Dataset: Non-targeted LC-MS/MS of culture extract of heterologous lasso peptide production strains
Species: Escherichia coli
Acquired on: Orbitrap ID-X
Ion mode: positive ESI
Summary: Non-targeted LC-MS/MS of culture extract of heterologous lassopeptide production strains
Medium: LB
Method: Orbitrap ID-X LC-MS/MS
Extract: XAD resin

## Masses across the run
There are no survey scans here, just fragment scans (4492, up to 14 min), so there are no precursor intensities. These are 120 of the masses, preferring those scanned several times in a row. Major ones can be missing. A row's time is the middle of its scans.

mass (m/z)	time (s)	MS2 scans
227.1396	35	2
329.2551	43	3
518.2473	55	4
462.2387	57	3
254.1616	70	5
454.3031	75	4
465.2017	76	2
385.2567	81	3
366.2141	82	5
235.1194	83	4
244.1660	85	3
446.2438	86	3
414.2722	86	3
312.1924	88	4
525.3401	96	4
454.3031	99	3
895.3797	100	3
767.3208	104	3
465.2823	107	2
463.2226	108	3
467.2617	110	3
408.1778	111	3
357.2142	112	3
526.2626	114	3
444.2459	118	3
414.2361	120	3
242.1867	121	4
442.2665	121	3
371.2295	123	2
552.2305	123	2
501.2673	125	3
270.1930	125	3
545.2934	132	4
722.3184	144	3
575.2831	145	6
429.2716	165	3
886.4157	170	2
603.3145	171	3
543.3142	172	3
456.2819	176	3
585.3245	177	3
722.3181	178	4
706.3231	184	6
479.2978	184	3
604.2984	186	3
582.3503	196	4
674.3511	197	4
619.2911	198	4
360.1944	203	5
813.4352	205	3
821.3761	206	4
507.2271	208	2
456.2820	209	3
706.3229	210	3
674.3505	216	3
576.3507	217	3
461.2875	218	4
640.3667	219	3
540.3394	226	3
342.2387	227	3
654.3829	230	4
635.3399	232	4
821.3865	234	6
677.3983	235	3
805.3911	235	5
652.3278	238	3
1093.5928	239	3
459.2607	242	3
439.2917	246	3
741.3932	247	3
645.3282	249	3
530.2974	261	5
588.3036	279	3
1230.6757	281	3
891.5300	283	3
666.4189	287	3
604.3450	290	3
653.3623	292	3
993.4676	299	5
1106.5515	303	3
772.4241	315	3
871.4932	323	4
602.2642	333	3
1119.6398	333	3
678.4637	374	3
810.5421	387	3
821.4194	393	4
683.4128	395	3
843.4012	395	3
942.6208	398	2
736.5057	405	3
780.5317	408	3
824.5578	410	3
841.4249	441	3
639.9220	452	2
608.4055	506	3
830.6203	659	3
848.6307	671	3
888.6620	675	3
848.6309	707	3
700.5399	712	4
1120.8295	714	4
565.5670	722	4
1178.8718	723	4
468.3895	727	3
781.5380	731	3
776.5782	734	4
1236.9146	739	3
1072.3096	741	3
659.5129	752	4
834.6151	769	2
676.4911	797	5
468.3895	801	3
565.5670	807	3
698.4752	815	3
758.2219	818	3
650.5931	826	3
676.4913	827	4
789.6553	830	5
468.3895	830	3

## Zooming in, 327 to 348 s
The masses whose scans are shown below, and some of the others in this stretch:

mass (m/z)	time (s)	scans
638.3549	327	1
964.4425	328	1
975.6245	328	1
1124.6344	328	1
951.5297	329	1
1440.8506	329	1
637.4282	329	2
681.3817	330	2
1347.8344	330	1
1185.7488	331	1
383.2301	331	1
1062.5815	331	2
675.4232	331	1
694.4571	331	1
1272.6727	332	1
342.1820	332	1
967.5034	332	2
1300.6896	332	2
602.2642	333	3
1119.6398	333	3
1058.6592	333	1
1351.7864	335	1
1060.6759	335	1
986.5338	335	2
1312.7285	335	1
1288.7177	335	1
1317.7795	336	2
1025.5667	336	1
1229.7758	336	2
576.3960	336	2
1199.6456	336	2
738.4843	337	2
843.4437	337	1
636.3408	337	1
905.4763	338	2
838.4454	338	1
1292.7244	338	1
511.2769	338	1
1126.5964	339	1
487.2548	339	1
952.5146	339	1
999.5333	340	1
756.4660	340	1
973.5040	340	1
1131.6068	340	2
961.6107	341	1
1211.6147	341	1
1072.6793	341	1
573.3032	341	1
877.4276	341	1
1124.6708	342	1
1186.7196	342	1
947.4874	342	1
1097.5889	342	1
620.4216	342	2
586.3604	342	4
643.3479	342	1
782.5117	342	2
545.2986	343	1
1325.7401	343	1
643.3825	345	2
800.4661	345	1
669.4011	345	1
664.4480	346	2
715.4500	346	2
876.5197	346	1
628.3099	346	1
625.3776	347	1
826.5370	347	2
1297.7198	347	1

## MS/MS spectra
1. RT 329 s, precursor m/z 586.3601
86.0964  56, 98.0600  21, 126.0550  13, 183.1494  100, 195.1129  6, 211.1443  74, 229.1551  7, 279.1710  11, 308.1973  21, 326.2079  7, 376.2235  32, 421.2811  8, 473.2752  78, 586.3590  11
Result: C31H48N5O6+; most likely C31H47N5O6 as [M+H]+. No structure assigned. Class: Polypeptides.
Peak assignments:
- 86.0964 C5H12N+
- 98.0600 C5H8NO+
- 126.0550 C6H8NO2+
- 183.1494 C10H19N2O+
- 195.1129 C10H15N2O2+
- 211.1443 C11H19N2O2+
- 229.1551 C11H21N2O3+
- 279.1710 C15H23N2O3+
- 308.1973 C16H26N3O3+
- 326.2079 C16H28N3O4+
- 376.2235 C20H30N3O4+
- 421.2811 C22H37N4O4+
- 473.2752 C25H37N4O5+
- 586.3590 C31H48N5O6+ (precursor)
Ranked candidates for C31H47N5O6 [M+H]+:
- CCC(C)C(N)C(=O)N1CCCC1C(=O)N1CCCC1C(=O)NC(CC(C)C)C(=O)NC(Cc1ccccc1)C(=O)O (in silico), p=8%
- CC(C)CC(N)C(=O)N1CCCC1C(=O)N1CCCC1C(=O)NC(CC(C)C)C(=O)NC(Cc1ccccc1)C(=O)O (in silico), p=5%
- other, p=87%

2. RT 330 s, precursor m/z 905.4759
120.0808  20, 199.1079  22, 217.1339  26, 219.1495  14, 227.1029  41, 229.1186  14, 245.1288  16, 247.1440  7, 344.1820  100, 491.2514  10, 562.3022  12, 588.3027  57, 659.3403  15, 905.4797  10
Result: [M+H]+ of C46H64N8O11; a weak lead is CC(NC(=O)C(NC(=O)C(N)Cc1ccccc1)C(C)C)C(=O)N1CCCC1C(=O)NC(Cc1ccccc1)C(=O)N1CCCC1C(=O)NC(CCC(=O)O)C(=O)NC(C(=O)O)C(C)C or something close to it.
Peak assignments:
- 120.0808 C8H10N+
- 199.1079 C9H15N2O3+
- 217.1339 C13H17N2O+
- 219.1495 C13H19N2O+
- 227.1029 C10H15N2O4+
- 245.1288 C14H17N2O2+
- 247.1440 C14H19N2O2+
- 588.3027 C29H42N5O8+
- 905.4797 C46H65N8O11+ (precursor)

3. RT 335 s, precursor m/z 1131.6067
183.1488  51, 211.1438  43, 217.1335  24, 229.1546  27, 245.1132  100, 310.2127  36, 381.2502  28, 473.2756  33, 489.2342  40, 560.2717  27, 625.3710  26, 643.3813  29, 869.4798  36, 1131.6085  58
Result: No confident match or formula.

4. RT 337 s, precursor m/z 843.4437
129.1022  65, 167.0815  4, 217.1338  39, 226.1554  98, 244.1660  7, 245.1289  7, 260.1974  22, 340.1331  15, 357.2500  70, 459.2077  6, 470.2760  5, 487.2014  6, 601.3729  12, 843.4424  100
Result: Ion formula probably C41H63N8O9S+.
Peak assignments:
- 129.1022 C6H13N2O+
- 217.1338 C13H17N2O+
- 226.1554 C11H20N3O2+
- 244.1660 C11H22N3O3+
- 260.1974 C12H26N3O3+
- 843.4424 C41H63N8O9S+ (precursor)

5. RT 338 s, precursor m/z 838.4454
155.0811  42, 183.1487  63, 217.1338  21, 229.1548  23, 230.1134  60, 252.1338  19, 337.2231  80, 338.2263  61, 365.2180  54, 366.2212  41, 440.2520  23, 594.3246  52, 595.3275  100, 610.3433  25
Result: C41H60N9O10+; most likely C41H59N9O10 as [M+H]+. No structure assigned. A better scan would help confirm this.
Peak assignments:
- 155.0811 C7H11N2O2+
- 183.1487 C10H19N2O+
- 217.1338 C13H17N2O+
- 229.1548 C11H21N2O3+
- 230.1134 C9H16N3O4+
- 252.1338 C12H18N3O3+
- 338.2263 C10H28N9O4+
- 594.3246 C27H44N7O8+
Ranked candidates for C41H59N9O10 [M+H]+:
- CCC(C)C(NC(=O)C1CCCN1C(=O)CNC(=O)C1CCCN1C(=O)C(Cc1ccccc1)NC(=O)C1CCCN1)C(=O)N1CCCC1C(=O)NC(CC(N)=O)C(=O)O, p=42%
- CC(C)CC(NC(=O)C1CCCN1C(=O)CNC(=O)C1CCCN1C(=O)C(Cc1ccccc1)NC(=O)C1CCCN1)C(=O)N1CCCC1C(=O)NC(CC(N)=O)C(=O)O (in silico), p=4%
- other, p=54%

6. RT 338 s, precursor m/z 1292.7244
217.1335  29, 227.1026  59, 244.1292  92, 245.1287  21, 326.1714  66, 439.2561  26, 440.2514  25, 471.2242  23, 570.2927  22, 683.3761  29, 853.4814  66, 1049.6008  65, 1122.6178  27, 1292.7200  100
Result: Not annotated.

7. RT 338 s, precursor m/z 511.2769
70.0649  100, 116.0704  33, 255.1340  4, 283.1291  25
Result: Small ions: 116.0704 C5H10NO2+, 70.0649 C4H8N+. Candidate ion formulas, none certain: C24H39N4O8+, score 0.30.

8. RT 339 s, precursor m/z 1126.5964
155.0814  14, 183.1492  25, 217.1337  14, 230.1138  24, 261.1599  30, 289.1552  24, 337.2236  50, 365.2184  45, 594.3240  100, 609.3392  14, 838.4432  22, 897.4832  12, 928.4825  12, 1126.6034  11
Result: Ion formula probably C57H80N11O13+.
Peak assignments:
- 155.0814 C7H11N2O2+
- 183.1492 C10H19N2O+
- 217.1337 C13H17N2O+
- 230.1138 C9H16N3O4+
- 261.1599 C15H21N2O2+
- 289.1552 C16H21N2O3+
- 337.2236 C17H29N4O3+
- 1126.6034 C57H80N11O13+ (precursor)

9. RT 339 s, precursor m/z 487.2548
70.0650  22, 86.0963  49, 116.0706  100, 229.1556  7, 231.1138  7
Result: Ion formula probably C25H35N4O6+.
Peak assignments:
- 70.0650 C4H8N+
- 86.0963 C5H12N+
- 116.0706 C5H10NO2+
- 229.1556 C11H21N2O3+
Ranked candidates for C25H34N4O6 [M+H]+:
- CC(C)CC(NC(=O)C(Cc1ccccc1)NC(=O)C1CCC(=O)N1)C(=O)N1CCCC1C(=O)O (in silico), p=14%
- other, p=86%

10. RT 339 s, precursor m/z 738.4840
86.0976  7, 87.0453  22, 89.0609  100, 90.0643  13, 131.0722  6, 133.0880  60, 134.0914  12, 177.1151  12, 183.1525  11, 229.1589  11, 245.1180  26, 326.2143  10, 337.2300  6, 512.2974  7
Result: Ion formula probably C33H72NO16+. A better scan would help confirm this.

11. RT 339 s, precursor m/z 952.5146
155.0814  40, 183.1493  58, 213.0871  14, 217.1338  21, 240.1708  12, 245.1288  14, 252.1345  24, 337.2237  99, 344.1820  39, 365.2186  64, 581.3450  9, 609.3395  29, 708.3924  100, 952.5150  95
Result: Small ions: 155.0814 C7H11N2O2+.

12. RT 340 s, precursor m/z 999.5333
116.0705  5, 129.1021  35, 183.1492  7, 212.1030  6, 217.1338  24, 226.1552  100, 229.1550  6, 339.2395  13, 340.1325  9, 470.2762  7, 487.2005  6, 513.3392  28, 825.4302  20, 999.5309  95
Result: Small ions: 129.1021 C6H13N2O+, 116.0705 C5H10NO2+.

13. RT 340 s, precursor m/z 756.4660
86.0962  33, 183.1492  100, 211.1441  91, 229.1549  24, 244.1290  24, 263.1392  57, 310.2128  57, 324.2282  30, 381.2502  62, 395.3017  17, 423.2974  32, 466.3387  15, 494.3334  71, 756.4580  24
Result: Ion formula probably C39H62N7O8+. Class: Carboxylic acids and derivatives.
Peak assignments:
- 86.0962 C5H12N+
- 183.1492 C10H19N2O+
- 211.1441 C11H19N2O2+
- 229.1549 C11H21N2O3+
- 244.1290 C10H18N3O4+
- 263.1392 C14H19N2O3+
- 310.2128 C16H28N3O3+
- 324.2282 C17H30N3O3+
- 381.2502 C19H33N4O4+
- 423.2974 C22H39N4O4+
- 494.3334 C25H44N5O5+
- 756.4580 C39H62N7O8+ (precursor)

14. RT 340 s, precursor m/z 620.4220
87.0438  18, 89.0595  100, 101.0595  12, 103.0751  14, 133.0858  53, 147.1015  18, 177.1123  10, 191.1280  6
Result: C28H62NO13+; most likely C28H58O13 as [M+NH4]+. No structure assigned. Class: Organooxygen compounds.
Peak assignments:
- 87.0438 C4H7O2+
- 89.0595 C4H9O2+
- 101.0595 C5H9O2+
- 103.0751 C5H11O2+
- 133.0858 C6H13O3+
- 147.1015 C7H15O3+
- 177.1123 C8H17O4+
- 191.1280 C9H19O4+

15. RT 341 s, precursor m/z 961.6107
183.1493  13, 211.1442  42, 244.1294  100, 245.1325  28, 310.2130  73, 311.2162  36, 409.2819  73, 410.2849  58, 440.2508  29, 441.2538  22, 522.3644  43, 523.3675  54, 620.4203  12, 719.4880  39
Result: Unassigned.

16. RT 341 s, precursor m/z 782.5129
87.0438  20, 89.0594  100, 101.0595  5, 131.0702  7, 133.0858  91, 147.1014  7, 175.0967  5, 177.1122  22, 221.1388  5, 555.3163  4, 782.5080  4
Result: Ion formula probably C35H76NO17+.
Peak assignments:
- 87.0438 C4H7O2+
- 89.0594 C4H9O2+
- 101.0595 C5H9O2+
- 131.0702 C6H11O3+
- 133.0858 C6H13O3+
- 147.1014 C7H15O3+
- 175.0967 C8H15O4+
- 177.1122 C8H17O4+
- 221.1388 C10H21O5+
- 782.5080 C35H76NO17+ (precursor)

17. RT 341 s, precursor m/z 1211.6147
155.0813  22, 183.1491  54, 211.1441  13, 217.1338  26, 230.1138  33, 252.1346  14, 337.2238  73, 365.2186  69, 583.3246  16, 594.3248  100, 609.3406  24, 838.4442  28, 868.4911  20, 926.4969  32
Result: Small ions: 155.0813 C7H11N2O2+.

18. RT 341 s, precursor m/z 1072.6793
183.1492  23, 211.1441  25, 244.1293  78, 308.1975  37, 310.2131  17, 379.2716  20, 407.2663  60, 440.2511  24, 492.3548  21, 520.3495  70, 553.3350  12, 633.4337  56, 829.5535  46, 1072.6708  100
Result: No confident match or formula.

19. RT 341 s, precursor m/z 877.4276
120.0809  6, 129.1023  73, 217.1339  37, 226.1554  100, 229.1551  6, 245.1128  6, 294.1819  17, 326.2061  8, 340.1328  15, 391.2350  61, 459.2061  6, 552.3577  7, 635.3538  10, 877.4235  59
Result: Small ions: 129.1023 C6H13N2O+, 120.0809 C8H10N+.

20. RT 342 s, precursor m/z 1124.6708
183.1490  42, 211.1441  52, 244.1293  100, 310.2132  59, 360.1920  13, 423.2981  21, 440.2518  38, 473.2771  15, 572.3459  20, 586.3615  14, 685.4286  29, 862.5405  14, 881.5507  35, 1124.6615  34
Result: Unknown.

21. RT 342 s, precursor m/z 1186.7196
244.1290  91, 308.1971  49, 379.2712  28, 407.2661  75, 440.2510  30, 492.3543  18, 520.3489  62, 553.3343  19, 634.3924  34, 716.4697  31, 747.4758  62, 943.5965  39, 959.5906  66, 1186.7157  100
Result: C57H96N13O14+; most likely C57H95N13O14 as [M+H]+. No structure assigned.
Peak assignments:
- 244.1290 C10H18N3O4+
- 308.1971 C16H26N3O3+
- 379.2712 C20H35N4O3+
- 1186.7157 C57H96N13O14+ (precursor)

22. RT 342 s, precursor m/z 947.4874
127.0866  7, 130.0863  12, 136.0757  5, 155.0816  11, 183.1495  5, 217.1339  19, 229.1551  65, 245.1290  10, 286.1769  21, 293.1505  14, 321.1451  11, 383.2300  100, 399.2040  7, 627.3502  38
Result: C48H67N8O12+; most likely C48H66N8O12 as [M+H]+. No structure assigned.
Peak assignments:
- 127.0866 C6H11N2O+
- 130.0863 C6H12NO2+
- 136.0757 C8H10NO+
- 155.0816 C7H11N2O2+
- 183.1495 C10H19N2O+
- 217.1339 C13H17N2O+
- 229.1551 C11H21N2O3+
- 245.1290 C14H17N2O2+

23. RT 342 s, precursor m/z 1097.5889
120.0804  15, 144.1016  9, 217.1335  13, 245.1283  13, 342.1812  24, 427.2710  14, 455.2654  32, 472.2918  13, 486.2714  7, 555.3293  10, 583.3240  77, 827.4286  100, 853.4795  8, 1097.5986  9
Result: Small ions: 144.1016 C7H14NO2+, 120.0804 C8H10N+.

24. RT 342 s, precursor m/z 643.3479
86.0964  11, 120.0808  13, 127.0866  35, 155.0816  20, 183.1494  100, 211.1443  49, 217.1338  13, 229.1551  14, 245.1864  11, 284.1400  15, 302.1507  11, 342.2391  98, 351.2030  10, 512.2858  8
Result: Small ions: 155.0816 C7H11N2O2+, 127.0866 C6H11N2O+, 120.0808 C8H10N+, 86.0964 C5H12N+.

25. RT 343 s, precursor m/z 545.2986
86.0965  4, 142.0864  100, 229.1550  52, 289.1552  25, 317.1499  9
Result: Small ions: 142.0864 C7H12NO2+. Candidate ion formulas, none certain: C28H41N4O7+, score 0.09.

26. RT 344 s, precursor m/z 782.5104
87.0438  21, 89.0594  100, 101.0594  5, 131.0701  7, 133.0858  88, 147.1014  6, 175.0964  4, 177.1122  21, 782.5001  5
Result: Ion formula probably C35H76NO17+.
Peak assignments:
- 87.0438 C4H7O2+
- 89.0594 C4H9O2+
- 101.0594 C5H9O2+
- 131.0701 C6H11O3+
- 133.0858 C6H13O3+
- 147.1014 C7H15O3+
- 175.0964 C8H15O4+
- 177.1122 C8H17O4+

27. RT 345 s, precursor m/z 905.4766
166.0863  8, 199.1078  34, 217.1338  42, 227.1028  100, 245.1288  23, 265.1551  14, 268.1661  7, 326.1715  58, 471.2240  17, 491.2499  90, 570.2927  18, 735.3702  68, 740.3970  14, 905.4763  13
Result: [M+H]+ of C46H64N8O11; a weak lead is CC(NC(=O)C(N)C(C)C)C(=O)N1CCCC1C(=O)NC(Cc1ccccc1)C(=O)N1CCCC1C(=O)NC(CCC(=O)O)C(=O)NC(C(=O)NC(Cc1ccccc1)C(=O)O)C(C)C or something close to it. Class: Carboxylic acids and derivatives.
Peak assignments:
- 166.0863 C9H12NO2+
- 199.1078 C9H15N2O3+
- 217.1338 C13H17N2O+
- 227.1028 C10H15N2O4+
- 245.1288 C14H17N2O2+
- 265.1551 C14H21N2O3+
- 268.1661 C13H22N3O3+
- 740.3970 C37H54N7O9+
- 905.4763 C46H65N8O11+ (precursor)
Ranked candidates for C46H64N8O11 [M+H]+:
- CC(NC(=O)C(N)C(C)C)C(=O)N1CCCC1C(=O)NC(Cc1ccccc1)C(=O)N1CCCC1C(=O)NC(CCC(=O)O)C(=O)NC(C(=O)NC(Cc1ccccc1)C(=O)O)C(C)C, p=24%
- other, p=76%

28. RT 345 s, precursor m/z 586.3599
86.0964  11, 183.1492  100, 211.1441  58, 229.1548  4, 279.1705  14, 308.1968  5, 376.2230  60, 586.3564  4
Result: C31H48N5O6+; most likely C31H47N5O6 as [M+H]+. No structure assigned. Class: Polypeptides.
Peak assignments:
- 86.0964 C5H12N+
- 183.1492 C10H19N2O+
- 211.1441 C11H19N2O2+
- 229.1548 C11H21N2O3+
- 279.1705 C15H23N2O3+
- 308.1968 C16H26N3O3+
- 376.2230 C20H30N3O4+
- 586.3564 C31H48N5O6+ (precursor)
Ranked candidates for C31H47N5O6 [M+H]+:
- CCC(C)C(N)C(=O)N1CCCC1C(=O)N1CCCC1C(=O)NC(CC(C)C)C(=O)NC(Cc1ccccc1)C(=O)O (in silico), p=8%
- CC(C)CC(N)C(=O)N1CCCC1C(=O)N1CCCC1C(=O)NC(CC(C)C)C(=O)NC(Cc1ccccc1)C(=O)O (in silico), p=5%
- other, p=87%

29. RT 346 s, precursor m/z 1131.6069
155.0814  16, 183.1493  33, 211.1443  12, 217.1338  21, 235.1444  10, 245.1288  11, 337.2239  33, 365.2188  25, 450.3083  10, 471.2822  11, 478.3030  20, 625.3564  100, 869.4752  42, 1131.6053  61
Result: Small ions: 155.0814 C7H11N2O2+.

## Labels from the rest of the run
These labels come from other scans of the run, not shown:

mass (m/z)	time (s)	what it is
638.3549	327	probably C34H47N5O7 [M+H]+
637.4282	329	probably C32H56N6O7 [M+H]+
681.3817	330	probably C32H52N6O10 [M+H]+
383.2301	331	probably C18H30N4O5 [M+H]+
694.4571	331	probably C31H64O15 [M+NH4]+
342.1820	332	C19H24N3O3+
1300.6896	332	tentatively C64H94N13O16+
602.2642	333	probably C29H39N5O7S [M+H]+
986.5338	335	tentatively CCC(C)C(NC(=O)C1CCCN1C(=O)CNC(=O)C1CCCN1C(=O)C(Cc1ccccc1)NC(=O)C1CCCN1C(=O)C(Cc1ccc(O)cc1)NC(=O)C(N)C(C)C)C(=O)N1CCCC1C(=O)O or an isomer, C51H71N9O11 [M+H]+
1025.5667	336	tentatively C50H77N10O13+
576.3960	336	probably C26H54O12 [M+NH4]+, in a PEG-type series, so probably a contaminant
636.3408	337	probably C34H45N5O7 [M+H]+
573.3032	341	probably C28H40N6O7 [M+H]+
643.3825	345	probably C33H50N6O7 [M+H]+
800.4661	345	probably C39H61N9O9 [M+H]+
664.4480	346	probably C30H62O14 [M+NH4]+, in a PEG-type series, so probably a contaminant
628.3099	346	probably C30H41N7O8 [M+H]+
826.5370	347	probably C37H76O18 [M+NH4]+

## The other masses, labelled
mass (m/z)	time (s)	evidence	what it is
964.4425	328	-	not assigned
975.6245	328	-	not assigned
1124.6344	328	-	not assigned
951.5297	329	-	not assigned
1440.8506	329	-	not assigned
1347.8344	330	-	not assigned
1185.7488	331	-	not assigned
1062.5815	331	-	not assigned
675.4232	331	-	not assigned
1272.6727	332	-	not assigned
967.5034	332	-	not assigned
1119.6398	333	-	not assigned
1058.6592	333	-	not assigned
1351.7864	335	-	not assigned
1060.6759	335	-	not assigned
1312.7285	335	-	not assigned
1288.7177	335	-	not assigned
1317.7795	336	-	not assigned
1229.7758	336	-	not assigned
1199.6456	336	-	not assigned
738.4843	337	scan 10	tentatively C33H72NO16+
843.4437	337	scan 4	tentatively C41H63N8O9S+
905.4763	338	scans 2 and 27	tentatively CC(NC(=O)C(NC(=O)C(N)Cc1ccccc1)C(C)C)C(=O)N1CCCC1C(=O)NC(Cc1ccccc1)C(=O)N1CCCC1C(=O)NC(CCC(=O)O)C(=O)NC(C(=O)O)C(C)C or an isomer, C46H64N8O11 [M+H]+
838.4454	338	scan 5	probably C41H59N9O10 [M+H]+
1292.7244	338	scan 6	not assigned
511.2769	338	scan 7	not assigned
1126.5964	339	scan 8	tentatively C57H80N11O13+
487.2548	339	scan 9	tentatively C25H35N4O6+
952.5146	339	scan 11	not assigned
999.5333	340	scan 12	not assigned
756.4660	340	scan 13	tentatively C39H62N7O8+
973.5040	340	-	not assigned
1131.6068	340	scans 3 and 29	not assigned
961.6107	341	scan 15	not assigned
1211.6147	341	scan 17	not assigned
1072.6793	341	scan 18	not assigned
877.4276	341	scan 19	not assigned
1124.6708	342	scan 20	not assigned
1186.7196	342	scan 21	probably C57H95N13O14 [M+H]+
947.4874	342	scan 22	probably C48H66N8O12 [M+H]+
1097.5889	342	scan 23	not assigned
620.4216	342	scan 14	probably C28H58O13 [M+NH4]+, in a PEG-type series, so probably a contaminant
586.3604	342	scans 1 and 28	probably C31H47N5O6 [M+H]+
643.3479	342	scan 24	not assigned
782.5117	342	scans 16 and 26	tentatively C35H76NO17+
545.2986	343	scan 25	not assigned
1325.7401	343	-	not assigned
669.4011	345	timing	probably [M+Na]+ of the molecule that gives 664.4480 (C30H62O14), in a PEG-type series, so probably a contaminant
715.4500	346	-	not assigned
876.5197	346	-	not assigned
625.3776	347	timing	probably [M+Na]+ of the molecule that gives 620.4216 (C28H58O13), in a PEG-type series, so probably a contaminant
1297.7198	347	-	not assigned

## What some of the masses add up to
- At 342 s, 2 masses probably come from one molecule, C28H58O13, in a PEG-type series, so probably a contaminant: 620.4216 [M+NH4]+ and 625.3776 [M+Na]+.
- At 346 s, 2 masses probably come from one molecule, C30H62O14, in a PEG-type series, so probably a contaminant: 664.4480 [M+NH4]+ and 669.4011 [M+Na]+.